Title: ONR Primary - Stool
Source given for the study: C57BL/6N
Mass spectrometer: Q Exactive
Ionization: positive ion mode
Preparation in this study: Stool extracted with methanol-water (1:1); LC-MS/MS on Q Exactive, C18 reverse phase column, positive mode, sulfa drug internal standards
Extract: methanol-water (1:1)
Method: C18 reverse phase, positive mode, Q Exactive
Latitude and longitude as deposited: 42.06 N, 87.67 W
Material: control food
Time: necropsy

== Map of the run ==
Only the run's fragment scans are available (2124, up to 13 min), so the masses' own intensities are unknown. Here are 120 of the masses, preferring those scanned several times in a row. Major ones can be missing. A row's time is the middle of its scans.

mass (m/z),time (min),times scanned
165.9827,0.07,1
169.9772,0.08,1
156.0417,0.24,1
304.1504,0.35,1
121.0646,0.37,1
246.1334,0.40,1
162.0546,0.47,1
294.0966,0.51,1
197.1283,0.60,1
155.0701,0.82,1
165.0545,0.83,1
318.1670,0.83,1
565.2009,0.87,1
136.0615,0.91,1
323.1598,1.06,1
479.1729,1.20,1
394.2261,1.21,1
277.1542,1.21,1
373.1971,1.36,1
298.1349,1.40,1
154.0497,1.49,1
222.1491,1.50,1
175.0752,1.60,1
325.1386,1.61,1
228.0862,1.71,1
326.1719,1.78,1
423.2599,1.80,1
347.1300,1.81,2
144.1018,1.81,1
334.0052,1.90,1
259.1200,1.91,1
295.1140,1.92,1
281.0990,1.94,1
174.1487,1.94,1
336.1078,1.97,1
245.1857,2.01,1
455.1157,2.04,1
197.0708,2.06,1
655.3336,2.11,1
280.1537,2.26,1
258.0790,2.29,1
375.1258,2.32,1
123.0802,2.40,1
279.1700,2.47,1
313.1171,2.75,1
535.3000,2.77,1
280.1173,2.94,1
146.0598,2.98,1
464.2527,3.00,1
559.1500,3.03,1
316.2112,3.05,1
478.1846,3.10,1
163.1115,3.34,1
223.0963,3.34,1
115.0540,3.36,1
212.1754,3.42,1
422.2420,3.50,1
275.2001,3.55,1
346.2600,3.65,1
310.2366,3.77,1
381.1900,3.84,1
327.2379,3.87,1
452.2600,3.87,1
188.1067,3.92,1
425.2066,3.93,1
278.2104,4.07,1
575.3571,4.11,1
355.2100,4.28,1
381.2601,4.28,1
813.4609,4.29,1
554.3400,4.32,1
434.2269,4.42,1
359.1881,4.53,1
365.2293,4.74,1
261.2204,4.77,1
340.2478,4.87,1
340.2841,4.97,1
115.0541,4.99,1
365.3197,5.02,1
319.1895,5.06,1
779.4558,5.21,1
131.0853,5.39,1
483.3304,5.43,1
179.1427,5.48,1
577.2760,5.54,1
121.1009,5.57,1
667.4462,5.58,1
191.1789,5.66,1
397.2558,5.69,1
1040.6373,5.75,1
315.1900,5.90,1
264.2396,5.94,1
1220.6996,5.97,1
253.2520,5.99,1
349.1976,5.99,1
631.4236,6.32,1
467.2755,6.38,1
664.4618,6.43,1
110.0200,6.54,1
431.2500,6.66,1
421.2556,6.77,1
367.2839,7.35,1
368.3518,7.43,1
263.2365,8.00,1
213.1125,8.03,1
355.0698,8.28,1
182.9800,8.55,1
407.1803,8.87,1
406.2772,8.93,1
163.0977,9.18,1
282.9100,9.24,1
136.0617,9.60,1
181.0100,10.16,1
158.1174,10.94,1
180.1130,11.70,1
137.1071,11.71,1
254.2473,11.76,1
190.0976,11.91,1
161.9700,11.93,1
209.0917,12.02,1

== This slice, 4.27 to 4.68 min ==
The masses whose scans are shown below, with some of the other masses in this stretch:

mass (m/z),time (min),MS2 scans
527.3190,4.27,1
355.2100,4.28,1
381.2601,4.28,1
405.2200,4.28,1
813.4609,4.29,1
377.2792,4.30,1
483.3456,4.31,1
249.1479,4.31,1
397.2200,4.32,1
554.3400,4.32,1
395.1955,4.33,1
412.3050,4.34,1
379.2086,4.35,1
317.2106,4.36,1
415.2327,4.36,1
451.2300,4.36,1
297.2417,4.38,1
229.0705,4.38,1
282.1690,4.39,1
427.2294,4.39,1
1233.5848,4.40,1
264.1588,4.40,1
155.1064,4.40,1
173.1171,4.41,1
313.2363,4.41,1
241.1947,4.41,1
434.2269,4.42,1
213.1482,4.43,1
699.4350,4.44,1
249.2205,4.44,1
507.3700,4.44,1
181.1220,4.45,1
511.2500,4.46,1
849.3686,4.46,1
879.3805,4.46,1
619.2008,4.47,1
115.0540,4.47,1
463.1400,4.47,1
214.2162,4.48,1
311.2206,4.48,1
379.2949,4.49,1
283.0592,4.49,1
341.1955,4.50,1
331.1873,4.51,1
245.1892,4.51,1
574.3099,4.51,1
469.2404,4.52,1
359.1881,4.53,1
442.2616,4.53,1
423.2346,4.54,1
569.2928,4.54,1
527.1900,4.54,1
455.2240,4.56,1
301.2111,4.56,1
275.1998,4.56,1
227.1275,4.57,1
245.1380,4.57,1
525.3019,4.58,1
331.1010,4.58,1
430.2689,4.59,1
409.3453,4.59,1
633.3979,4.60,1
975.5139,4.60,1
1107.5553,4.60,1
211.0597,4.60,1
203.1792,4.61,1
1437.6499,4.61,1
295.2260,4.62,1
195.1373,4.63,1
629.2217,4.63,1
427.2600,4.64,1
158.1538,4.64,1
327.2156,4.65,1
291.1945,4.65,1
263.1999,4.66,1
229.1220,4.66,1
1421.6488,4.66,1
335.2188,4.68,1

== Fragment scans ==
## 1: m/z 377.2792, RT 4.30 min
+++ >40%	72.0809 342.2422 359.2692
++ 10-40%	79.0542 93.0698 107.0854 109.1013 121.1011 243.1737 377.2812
Ion C22H37N2O3+, likely [M+H]+ of C22H36N2O3; structure open.
Peak formulas, by exact mass:
- 377.2812 = precursor
- 359.2692 = C22H35N2O2+
- 342.2422 = C22H32NO2+
- 243.1737 = C17H23O+
- 121.1011 = C9H13+
- 109.1013 = C8H13+
- 107.0854 = C8H11+
- 93.0698 = C7H9+
- 79.0542 = C6H7+
- 72.0809 = C4H10N+

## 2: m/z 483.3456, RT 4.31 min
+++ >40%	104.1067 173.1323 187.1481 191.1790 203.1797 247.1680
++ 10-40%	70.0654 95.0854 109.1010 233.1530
Small ions: 173.1323 C13H17+, 109.1010 C8H13+, 104.1067 C5H14NO+, 95.0854 C7H11+, 70.0654 C4H8N+. Often a marker: 104.1067 (choline), 70.0654 (proline immonium); isomers are possible.

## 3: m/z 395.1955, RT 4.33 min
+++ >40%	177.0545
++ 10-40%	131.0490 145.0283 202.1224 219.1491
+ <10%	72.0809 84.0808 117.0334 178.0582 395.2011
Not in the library, but it fragments like Diferuloyl putrescine (COc1cc(C=CC(=O)NCCCCNC(=O)C=Cc2ccc(O)c(OC)c2)ccc1O) offset by -46.0055 = -CH2O2. Ion C23H27N2O4+, neutral C23H26N2O4. The scaffold is a hypothesis.
Peak formulas, by exact mass:
- 219.1491 = C13H19N2O+
- 202.1224 = C13H16NO+
- 177.0545 = C10H9O3+
- 145.0283 = C9H5O2+
- 131.0490 = C9H7O+
- 117.0334 = C8H5O+

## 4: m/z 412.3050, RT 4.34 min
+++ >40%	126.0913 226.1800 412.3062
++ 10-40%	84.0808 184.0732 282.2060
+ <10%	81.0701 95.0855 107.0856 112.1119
The ion is C23H42NO5+.
Peak formulas, by exact mass:
- 412.3062 = precursor
- 282.2060 = C16H28NO3+
- 226.1800 = C13H24NO2+
- 126.0913 = C7H12NO+
- 112.1119 = C7H14N+
- 107.0856 = C8H11+
- 95.0855 = C7H11+
- 84.0808 = C5H10N+
- 81.0701 = C6H9+

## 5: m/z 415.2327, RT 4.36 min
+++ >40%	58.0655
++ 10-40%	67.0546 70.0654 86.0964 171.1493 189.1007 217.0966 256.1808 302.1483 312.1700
Tentative: Tentoxin (C22H30N4O4, [M+H]+), CC(C)CC1NC(=O)C(C)N(C)C(=O)CNC(=O)C(=Cc2ccccc2)N(C)C1=O, or a close isomer.
Peak formulas, by exact mass:
- 312.1700 = C18H22N3O2+
- 256.1808 = C16H22N3+
- 217.0966 = C12H13N2O2+
- 171.1493 = C9H19N2O+
- 86.0964 = C5H12N+
- 58.0655 = C3H8N+

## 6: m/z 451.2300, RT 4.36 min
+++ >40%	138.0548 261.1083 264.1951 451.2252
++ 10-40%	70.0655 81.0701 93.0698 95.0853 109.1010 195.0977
Small ions: 138.0548 C7H8NO2+, 109.1010 C8H13+, 95.0853 C7H11+, 93.0698 C7H9+, 81.0701 C6H9+, 70.0655 C4H8N+. Often a marker: 70.0655 (proline immonium); isomers are possible.

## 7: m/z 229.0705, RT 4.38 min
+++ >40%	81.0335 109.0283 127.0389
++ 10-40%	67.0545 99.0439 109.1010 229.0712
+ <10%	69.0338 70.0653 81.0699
The ion is C10H13O6+.
Peak formulas, by exact mass:
- 229.0712 = precursor
- 127.0389 = C6H7O3+
- 109.0283 = C6H5O2+
- 99.0439 = C5H7O2+
- 81.0699 = C6H9+
- 81.0335 = C5H5O+
- 69.0338 = C4H5O+
- 67.0545 = C5H7+

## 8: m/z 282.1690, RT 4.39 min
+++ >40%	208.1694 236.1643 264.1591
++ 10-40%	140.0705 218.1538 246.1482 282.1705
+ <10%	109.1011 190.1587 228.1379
Ion C15H24NO4+, likely [M+H]+ of C15H23NO4; structure open.
Candidates for C15H23NO4 [M+H]+, with the chance of each:
- 8% Myxofacycline C, CC(C)CCCCC(=O)c1cc(CCCC(=O)O)no1
- 7% CCC1C(=O)NC(C=O)(C(O)C2C=CCCC2)C1(C)O
- 6% Dainic Acid A, CC(C)=CCC=C(C)C1CNC(C(=O)O)C1CC(=O)O
- 4% CC12OC(=O)C1(CC1CCCCC1)NC(=O)C2CCO (in silico)
- 4% CC=CCCCCC(O)C12NC(=O)C(C)C1(C)OC2=O
- 71% other
Peak formulas, by exact mass:
- 282.1705 = precursor
- 264.1591 = C15H22NO3+
- 246.1482 = C15H20NO2+
- 236.1643 = C14H22NO2+
- 228.1379 = C15H18NO+
- 218.1538 = C14H20NO+
- 208.1694 = C13H22NO+
- 190.1587 = C13H20N+
- 140.0705 = C7H10NO2+
- 109.1011 = C8H13+

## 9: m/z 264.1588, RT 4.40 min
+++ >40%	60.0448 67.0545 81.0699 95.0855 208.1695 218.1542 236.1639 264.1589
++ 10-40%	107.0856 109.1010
Appears at about the same time as scan 8, and the two masses fit one molecule, C15H23NO4, as [M+H]+ there and [M+H-H2O]+ here. That would make the ion C15H22NO3+.
Peak formulas, by exact mass:
- 264.1589 = precursor
- 236.1639 = C14H22NO2+
- 218.1542 = C14H20NO+
- 208.1695 = C13H22NO+
- 109.1010 = C8H13+
- 107.0856 = C8H11+
- 95.0855 = C7H11+
- 81.0699 = C6H9+
- 67.0545 = C5H7+
- 60.0448 = C2H6NO+

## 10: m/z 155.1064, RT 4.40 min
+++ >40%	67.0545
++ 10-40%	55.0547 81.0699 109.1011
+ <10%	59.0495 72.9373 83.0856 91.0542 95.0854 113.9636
The ion is C9H15O2+.
Peak formulas, by exact mass:
- 109.1011 = C8H13+
- 95.0854 = C7H11+
- 91.0542 = C7H7+
- 83.0856 = C6H11+
- 81.0699 = C6H9+
- 67.0545 = C5H7+
- 59.0495 = C3H7O+
- 55.0547 = C4H7+

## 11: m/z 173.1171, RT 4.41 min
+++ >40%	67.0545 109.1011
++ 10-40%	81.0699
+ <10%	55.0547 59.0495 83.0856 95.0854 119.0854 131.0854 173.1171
The ion is C9H17O3+.
Peak formulas, by exact mass:
- 173.1171 = precursor
- 119.0854 = C9H11+
- 109.1011 = C8H13+
- 95.0854 = C7H11+
- 83.0856 = C6H11+
- 81.0699 = C6H9+
- 67.0545 = C5H7+
- 59.0495 = C3H7O+
- 55.0547 = C4H7+

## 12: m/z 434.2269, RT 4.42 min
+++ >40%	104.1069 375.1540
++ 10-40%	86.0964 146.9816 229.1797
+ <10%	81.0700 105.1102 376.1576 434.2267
Lipid LPC 10:0 (C18H38NO7P, [M+Na]+), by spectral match.
Peak formulas, by exact mass:
- 434.2267 = precursor
- 375.1540 = C15H29NaO7P+
- 229.1797 = C13H25O3+
- 146.9816 = C2H5NaO4P+
- 104.1069 = C5H14NO+
- 86.0964 = C5H12N+
- 81.0700 = C6H9+

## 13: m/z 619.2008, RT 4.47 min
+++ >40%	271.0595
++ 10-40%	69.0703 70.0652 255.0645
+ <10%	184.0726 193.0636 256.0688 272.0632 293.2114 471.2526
Small ions: 70.0652 C4H8N+, 69.0703 C5H9+.

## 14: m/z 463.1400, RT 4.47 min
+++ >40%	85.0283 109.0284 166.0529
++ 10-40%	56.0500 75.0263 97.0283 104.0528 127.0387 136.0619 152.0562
Small ions: 136.0619 C5H6N5+, 127.0387 C6H7O3+, 109.0284 C6H5O2+, 97.0283 C5H5O2+, 85.0283 C4H5O2+, 56.0500 C3H6N+. Often a marker: 136.0619 (protonated adenine); isomers are possible. Tentative formulas, best first: C15H31N2O10S2+ 0.09.

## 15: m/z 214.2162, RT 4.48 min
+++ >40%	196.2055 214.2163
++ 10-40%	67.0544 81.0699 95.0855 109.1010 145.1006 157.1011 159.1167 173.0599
The ion is C13H28NO+.
Peak formulas, by exact mass:
- 214.2163 = precursor
- 196.2055 = C13H26N+
- 109.1010 = C8H13+
- 95.0855 = C7H11+
- 81.0699 = C6H9+
- 67.0544 = C5H7+

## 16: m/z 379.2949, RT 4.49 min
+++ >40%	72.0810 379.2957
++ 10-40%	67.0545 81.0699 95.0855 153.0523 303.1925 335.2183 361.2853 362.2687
Tentative composition C22H39N2O3+.
Peak formulas, by exact mass:
- 379.2957 = precursor
- 362.2687 = C22H36NO3+
- 361.2853 = C22H37N2O2+
- 95.0855 = C7H11+
- 81.0699 = C6H9+
- 72.0810 = C4H10N+
- 67.0545 = C5H7+

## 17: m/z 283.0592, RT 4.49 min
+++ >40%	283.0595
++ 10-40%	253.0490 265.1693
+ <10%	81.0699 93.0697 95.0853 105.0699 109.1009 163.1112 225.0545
Ion C16H11O5+, likely [M+H]+ of C16H10O5; structure open.

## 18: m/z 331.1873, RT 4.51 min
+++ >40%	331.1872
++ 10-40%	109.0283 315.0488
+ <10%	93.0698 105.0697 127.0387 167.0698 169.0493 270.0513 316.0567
The ion is C18H28NaO4+. This ion alone may not settle the call.

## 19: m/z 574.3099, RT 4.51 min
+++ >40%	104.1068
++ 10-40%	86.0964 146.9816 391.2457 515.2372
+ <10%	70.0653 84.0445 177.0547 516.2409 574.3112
Tentatively the lipid LPC 18:2;O2 (C26H50NO9P, [M+Na]+).
Peak formulas, by exact mass:
- 574.3112 = precursor
- 515.2372 = C23H41NaO9P+
- 391.2457 = C21H36NaO5+
- 146.9816 = C2H5NaO4P+
- 104.1068 = C5H14NO+
- 86.0964 = C5H12N+
- 70.0653 = C4H8N+

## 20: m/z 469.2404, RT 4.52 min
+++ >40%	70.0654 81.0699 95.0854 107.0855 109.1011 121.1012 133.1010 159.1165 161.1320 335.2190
Small ions: 161.1320 C12H17+, 159.1165 C12H15+, 133.1010 C10H13+, 121.1012 C9H13+, 109.1011 C8H13+, 107.0855 C8H11+, 95.0854 C7H11+, 81.0699 C6H9+, 70.0654 C4H8N+. Often a marker: 70.0654 (proline immonium); isomers are possible.

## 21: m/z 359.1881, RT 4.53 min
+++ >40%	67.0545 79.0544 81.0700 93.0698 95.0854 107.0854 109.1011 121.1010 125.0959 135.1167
Small ions: 135.1167 C10H15+, 125.0959 C8H13O+, 121.1010 C9H13+, 109.1011 C8H13+, 107.0854 C8H11+, 95.0854 C7H11+, 93.0698 C7H9+, 81.0700 C6H9+, 79.0544 C6H7+, 67.0545 C5H7+. Tentative formulas, best first: C18H31O5S+ 0.42; C21H28ClN2O+ 0.14.

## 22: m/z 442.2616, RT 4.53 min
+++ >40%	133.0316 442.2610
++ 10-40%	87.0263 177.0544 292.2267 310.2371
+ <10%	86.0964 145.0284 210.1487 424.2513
Ion C23H40NO5S+, likely [M+H]+ of C23H39NO5S; structure open.
Peak formulas, by exact mass:
- 442.2610 = precursor
- 424.2513 = C23H38NO4S+
- 310.2371 = C18H32NO3+
- 292.2267 = C18H30NO2+
- 210.1487 = C12H20NO2+
- 177.0544 = C10H9O3+
- 145.0284 = C9H5O2+
- 133.0316 = C5H9O2S+
- 87.0263 = C4H7S+
- 86.0964 = C5H12N+

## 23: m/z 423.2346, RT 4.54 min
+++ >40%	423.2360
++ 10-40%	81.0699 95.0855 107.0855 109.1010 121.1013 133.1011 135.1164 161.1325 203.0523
Small ions: 161.1325 C12H17+, 135.1164 C10H15+, 133.1011 C10H13+, 121.1013 C9H13+, 109.1010 C8H13+, 107.0855 C8H11+, 95.0855 C7H11+, 81.0699 C6H9+.

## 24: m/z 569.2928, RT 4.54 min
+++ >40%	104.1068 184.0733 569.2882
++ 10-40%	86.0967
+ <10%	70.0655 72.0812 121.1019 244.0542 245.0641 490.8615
Small ions: 104.1068 C5H14NO+, 86.0967 C5H12N+, 72.0812 C4H10N+, 70.0655 C4H8N+. Often a marker: 104.1068 (choline); isomers are possible.

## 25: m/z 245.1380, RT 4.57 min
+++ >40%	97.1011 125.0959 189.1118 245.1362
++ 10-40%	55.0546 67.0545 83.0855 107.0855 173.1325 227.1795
Losses from the precursor: C6H10O5 to 83.0855. Small ions: 125.0959 C8H13O+, 107.0855 C8H11+, 97.1011 C7H13+, 83.0855 C6H11+, 67.0545 C5H7+, 55.0546 C4H7+.

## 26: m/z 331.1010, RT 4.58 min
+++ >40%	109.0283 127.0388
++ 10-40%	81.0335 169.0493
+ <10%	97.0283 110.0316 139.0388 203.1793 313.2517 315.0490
The ion is C14H19O9+.
Candidates for C14H20O10 [M+H-H2O]+, with the chance of each:
- 18% CC(=O)OCC1OC(O)C(OC(C)=O)C(OC(C)=O)C1OC(C)=O
- 82% other
Peak formulas, by exact mass:
- 169.0493 = C8H9O4+
- 139.0388 = C7H7O3+
- 127.0388 = C6H7O3+
- 109.0283 = C6H5O2+
- 97.0283 = C5H5O2+
- 81.0335 = C5H5O+

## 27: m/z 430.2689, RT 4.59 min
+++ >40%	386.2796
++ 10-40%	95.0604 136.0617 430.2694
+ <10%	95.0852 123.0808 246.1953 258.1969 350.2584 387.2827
Losses from the precursor: CO2 to 386.2796. Tentative formulas, best first: C24H36N3O4+ 0.85. If right, neutral C24H35N3O4, [M+H]+. Under C24H36N3O4+: peaks explained: 386.2796 C23H36N3O2+, 350.2584 C23H32N3+, 258.1969 C16H24N3+, 246.1953 C15H24N3+, 123.0808 C8H11O+, 95.0852 C7H11+, 95.0604 C5H7N2+.

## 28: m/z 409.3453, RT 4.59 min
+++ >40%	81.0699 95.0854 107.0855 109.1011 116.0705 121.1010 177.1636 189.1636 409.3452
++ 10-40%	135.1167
Small ions: 135.1167 C10H15+, 121.1010 C9H13+, 116.0705 C5H10NO2+, 109.1011 C8H13+, 107.0855 C8H11+, 95.0854 C7H11+, 81.0699 C6H9+.

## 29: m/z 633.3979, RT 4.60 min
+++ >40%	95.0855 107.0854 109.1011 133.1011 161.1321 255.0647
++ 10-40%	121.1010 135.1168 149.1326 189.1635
Small ions: 161.1321 C12H17+, 149.1326 C11H17+, 135.1168 C10H15+, 133.1011 C10H13+, 121.1010 C9H13+, 109.1011 C8H13+, 107.0854 C8H11+, 95.0855 C7H11+.

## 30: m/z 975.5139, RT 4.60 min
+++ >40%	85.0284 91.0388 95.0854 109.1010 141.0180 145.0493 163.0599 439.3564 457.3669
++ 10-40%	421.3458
The ion is C48H79O20+.
Peak formulas, by exact mass:
- 457.3669 = C30H49O3+
- 439.3564 = C30H47O2+
- 421.3458 = C30H45O+
- 163.0599 = C6H11O5+
- 145.0493 = C6H9O4+
- 141.0180 = C6H5O4+
- 109.1010 = C8H13+
- 95.0854 = C7H11+
- 91.0388 = C3H7O3+
- 85.0284 = C4H5O2+

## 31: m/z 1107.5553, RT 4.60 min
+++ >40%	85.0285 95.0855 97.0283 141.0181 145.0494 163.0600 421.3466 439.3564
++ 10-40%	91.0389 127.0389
Small ions: 163.0600 C6H11O5+, 145.0494 C6H9O4+, 141.0181 C6H5O4+, 127.0389 C6H7O3+, 97.0283 C5H5O2+, 95.0855 C7H11+, 91.0389 C3H7O3+, 85.0285 C4H5O2+. Often a marker: 163.0600 (hexose oxonium); isomers are possible.

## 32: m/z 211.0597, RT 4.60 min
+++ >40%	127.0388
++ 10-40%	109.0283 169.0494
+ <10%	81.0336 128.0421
Ion C10H11O5+, likely [M+H]+ of C10H10O5; structure open.
Candidates for C10H10O5 [M+H]+, with the chance of each:
- 6% (2-acetyloxyoxepin-3-yl) acetate, CC(=O)OC1=C(OC(C)=O)OC=CC=C1
- 4% CC(=O)OC1=C(OC(C)=O)C2C=CC1O2
- 90% other
Peak formulas, by exact mass:
- 169.0494 = C8H9O4+
- 127.0388 = C6H7O3+
- 109.0283 = C6H5O2+
- 81.0336 = C5H5O+

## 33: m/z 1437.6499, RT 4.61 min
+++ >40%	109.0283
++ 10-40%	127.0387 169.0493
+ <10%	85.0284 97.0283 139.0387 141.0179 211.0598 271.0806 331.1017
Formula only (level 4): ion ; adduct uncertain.

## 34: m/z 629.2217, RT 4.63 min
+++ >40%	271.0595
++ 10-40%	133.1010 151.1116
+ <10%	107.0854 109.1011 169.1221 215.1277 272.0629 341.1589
The ion is C32H37O13+.
Peak formulas, by exact mass:
- 271.0595 = C15H11O5+
- 151.1116 = C10H15O+
- 133.1010 = C10H13+
- 109.1011 = C8H13+

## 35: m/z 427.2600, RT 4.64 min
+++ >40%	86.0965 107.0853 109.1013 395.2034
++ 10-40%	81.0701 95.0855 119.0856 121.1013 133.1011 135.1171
Small ions: 135.1171 C10H15+, 133.1011 C10H13+, 121.1013 C9H13+, 119.0856 C9H11+, 109.1013 C8H13+, 107.0853 C8H11+, 95.0855 C7H11+, 86.0965 C5H12N+, 81.0701 C6H9+.

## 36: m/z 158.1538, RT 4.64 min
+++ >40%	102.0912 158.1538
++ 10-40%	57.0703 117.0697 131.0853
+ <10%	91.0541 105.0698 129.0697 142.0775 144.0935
Tentative composition C9H20NO+.

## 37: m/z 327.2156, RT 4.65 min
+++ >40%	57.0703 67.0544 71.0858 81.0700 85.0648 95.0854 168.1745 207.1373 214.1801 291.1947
Losses from the precursor: 2 H2O to 291.1947. Small ions: 168.1745 C11H22N+, 95.0854 C7H11+, 85.0648 C5H9O+, 81.0700 C6H9+, 71.0858 C5H11+, 67.0544 C5H7+, 57.0703 C4H9+.

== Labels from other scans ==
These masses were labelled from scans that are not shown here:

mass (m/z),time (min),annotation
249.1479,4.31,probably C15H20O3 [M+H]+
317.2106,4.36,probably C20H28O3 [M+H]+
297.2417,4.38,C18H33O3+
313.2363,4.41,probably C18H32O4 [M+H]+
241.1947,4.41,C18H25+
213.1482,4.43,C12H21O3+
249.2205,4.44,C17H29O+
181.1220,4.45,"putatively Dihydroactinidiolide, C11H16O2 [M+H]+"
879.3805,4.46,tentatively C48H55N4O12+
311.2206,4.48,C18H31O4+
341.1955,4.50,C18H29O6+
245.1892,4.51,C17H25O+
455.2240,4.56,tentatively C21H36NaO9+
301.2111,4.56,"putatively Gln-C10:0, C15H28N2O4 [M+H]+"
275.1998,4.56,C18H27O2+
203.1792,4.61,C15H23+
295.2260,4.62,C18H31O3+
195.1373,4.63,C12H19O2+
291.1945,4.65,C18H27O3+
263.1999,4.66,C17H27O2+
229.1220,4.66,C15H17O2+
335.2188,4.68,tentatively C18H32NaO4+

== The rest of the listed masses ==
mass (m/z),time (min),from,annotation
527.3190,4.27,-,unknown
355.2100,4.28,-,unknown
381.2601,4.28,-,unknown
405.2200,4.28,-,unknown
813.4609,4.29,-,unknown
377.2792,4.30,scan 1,probably C22H36N2O3 [M+H]+
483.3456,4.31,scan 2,unknown
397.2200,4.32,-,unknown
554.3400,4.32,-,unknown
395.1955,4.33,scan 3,C23H27N2O4+
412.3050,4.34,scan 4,C23H42NO5+
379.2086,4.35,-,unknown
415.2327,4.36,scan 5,"tentatively Tentoxin or an isomer, C22H30N4O4 [M+H]+"
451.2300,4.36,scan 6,unknown
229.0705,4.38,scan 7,C10H13O6+
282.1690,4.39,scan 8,probably C15H23NO4 [M+H]+
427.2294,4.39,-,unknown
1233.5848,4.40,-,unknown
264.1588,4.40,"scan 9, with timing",probably [M+H-H2O]+ of the molecule that gives 282.1690 (C15H23NO4)
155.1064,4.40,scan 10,C9H15O2+
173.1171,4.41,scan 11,C9H17O3+
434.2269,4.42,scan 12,"putatively LPC 10:0, C18H38NO7P [M+Na]+, often an added standard"
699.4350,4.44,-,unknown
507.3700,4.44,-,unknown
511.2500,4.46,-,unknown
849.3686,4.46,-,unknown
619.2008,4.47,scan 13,unknown
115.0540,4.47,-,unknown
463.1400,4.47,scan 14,unknown
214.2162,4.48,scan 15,C13H28NO+
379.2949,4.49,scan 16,tentatively C22H39N2O3+
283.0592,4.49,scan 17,probably C16H10O5 [M+H]+
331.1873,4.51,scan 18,probably C18H28NaO4+
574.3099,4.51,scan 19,"tentatively LPC 18:2;O2, C26H50NO9P [M+Na]+"
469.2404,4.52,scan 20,unknown
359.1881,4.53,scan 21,unknown
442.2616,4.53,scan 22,probably C23H39NO5S [M+H]+
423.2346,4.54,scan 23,unknown
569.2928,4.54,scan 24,unknown
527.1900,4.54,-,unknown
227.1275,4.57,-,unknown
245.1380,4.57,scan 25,unknown
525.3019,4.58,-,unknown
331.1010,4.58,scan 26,C14H19O9+
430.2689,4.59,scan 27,unknown
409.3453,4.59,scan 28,unknown
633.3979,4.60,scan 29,unknown
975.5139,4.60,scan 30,C48H79O20+
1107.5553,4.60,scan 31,unknown
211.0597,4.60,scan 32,probably C10H10O5 [M+H]+
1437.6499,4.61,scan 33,unknown
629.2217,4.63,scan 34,C32H37O13+
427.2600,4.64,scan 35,unknown
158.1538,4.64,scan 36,tentatively C9H20NO+
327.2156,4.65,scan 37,unknown
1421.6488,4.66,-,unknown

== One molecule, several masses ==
- At 4.39 min, 2 masses probably come from one molecule, C15H23NO4: 282.1690 [M+H]+ and 264.1588 [M+H-H2O]+.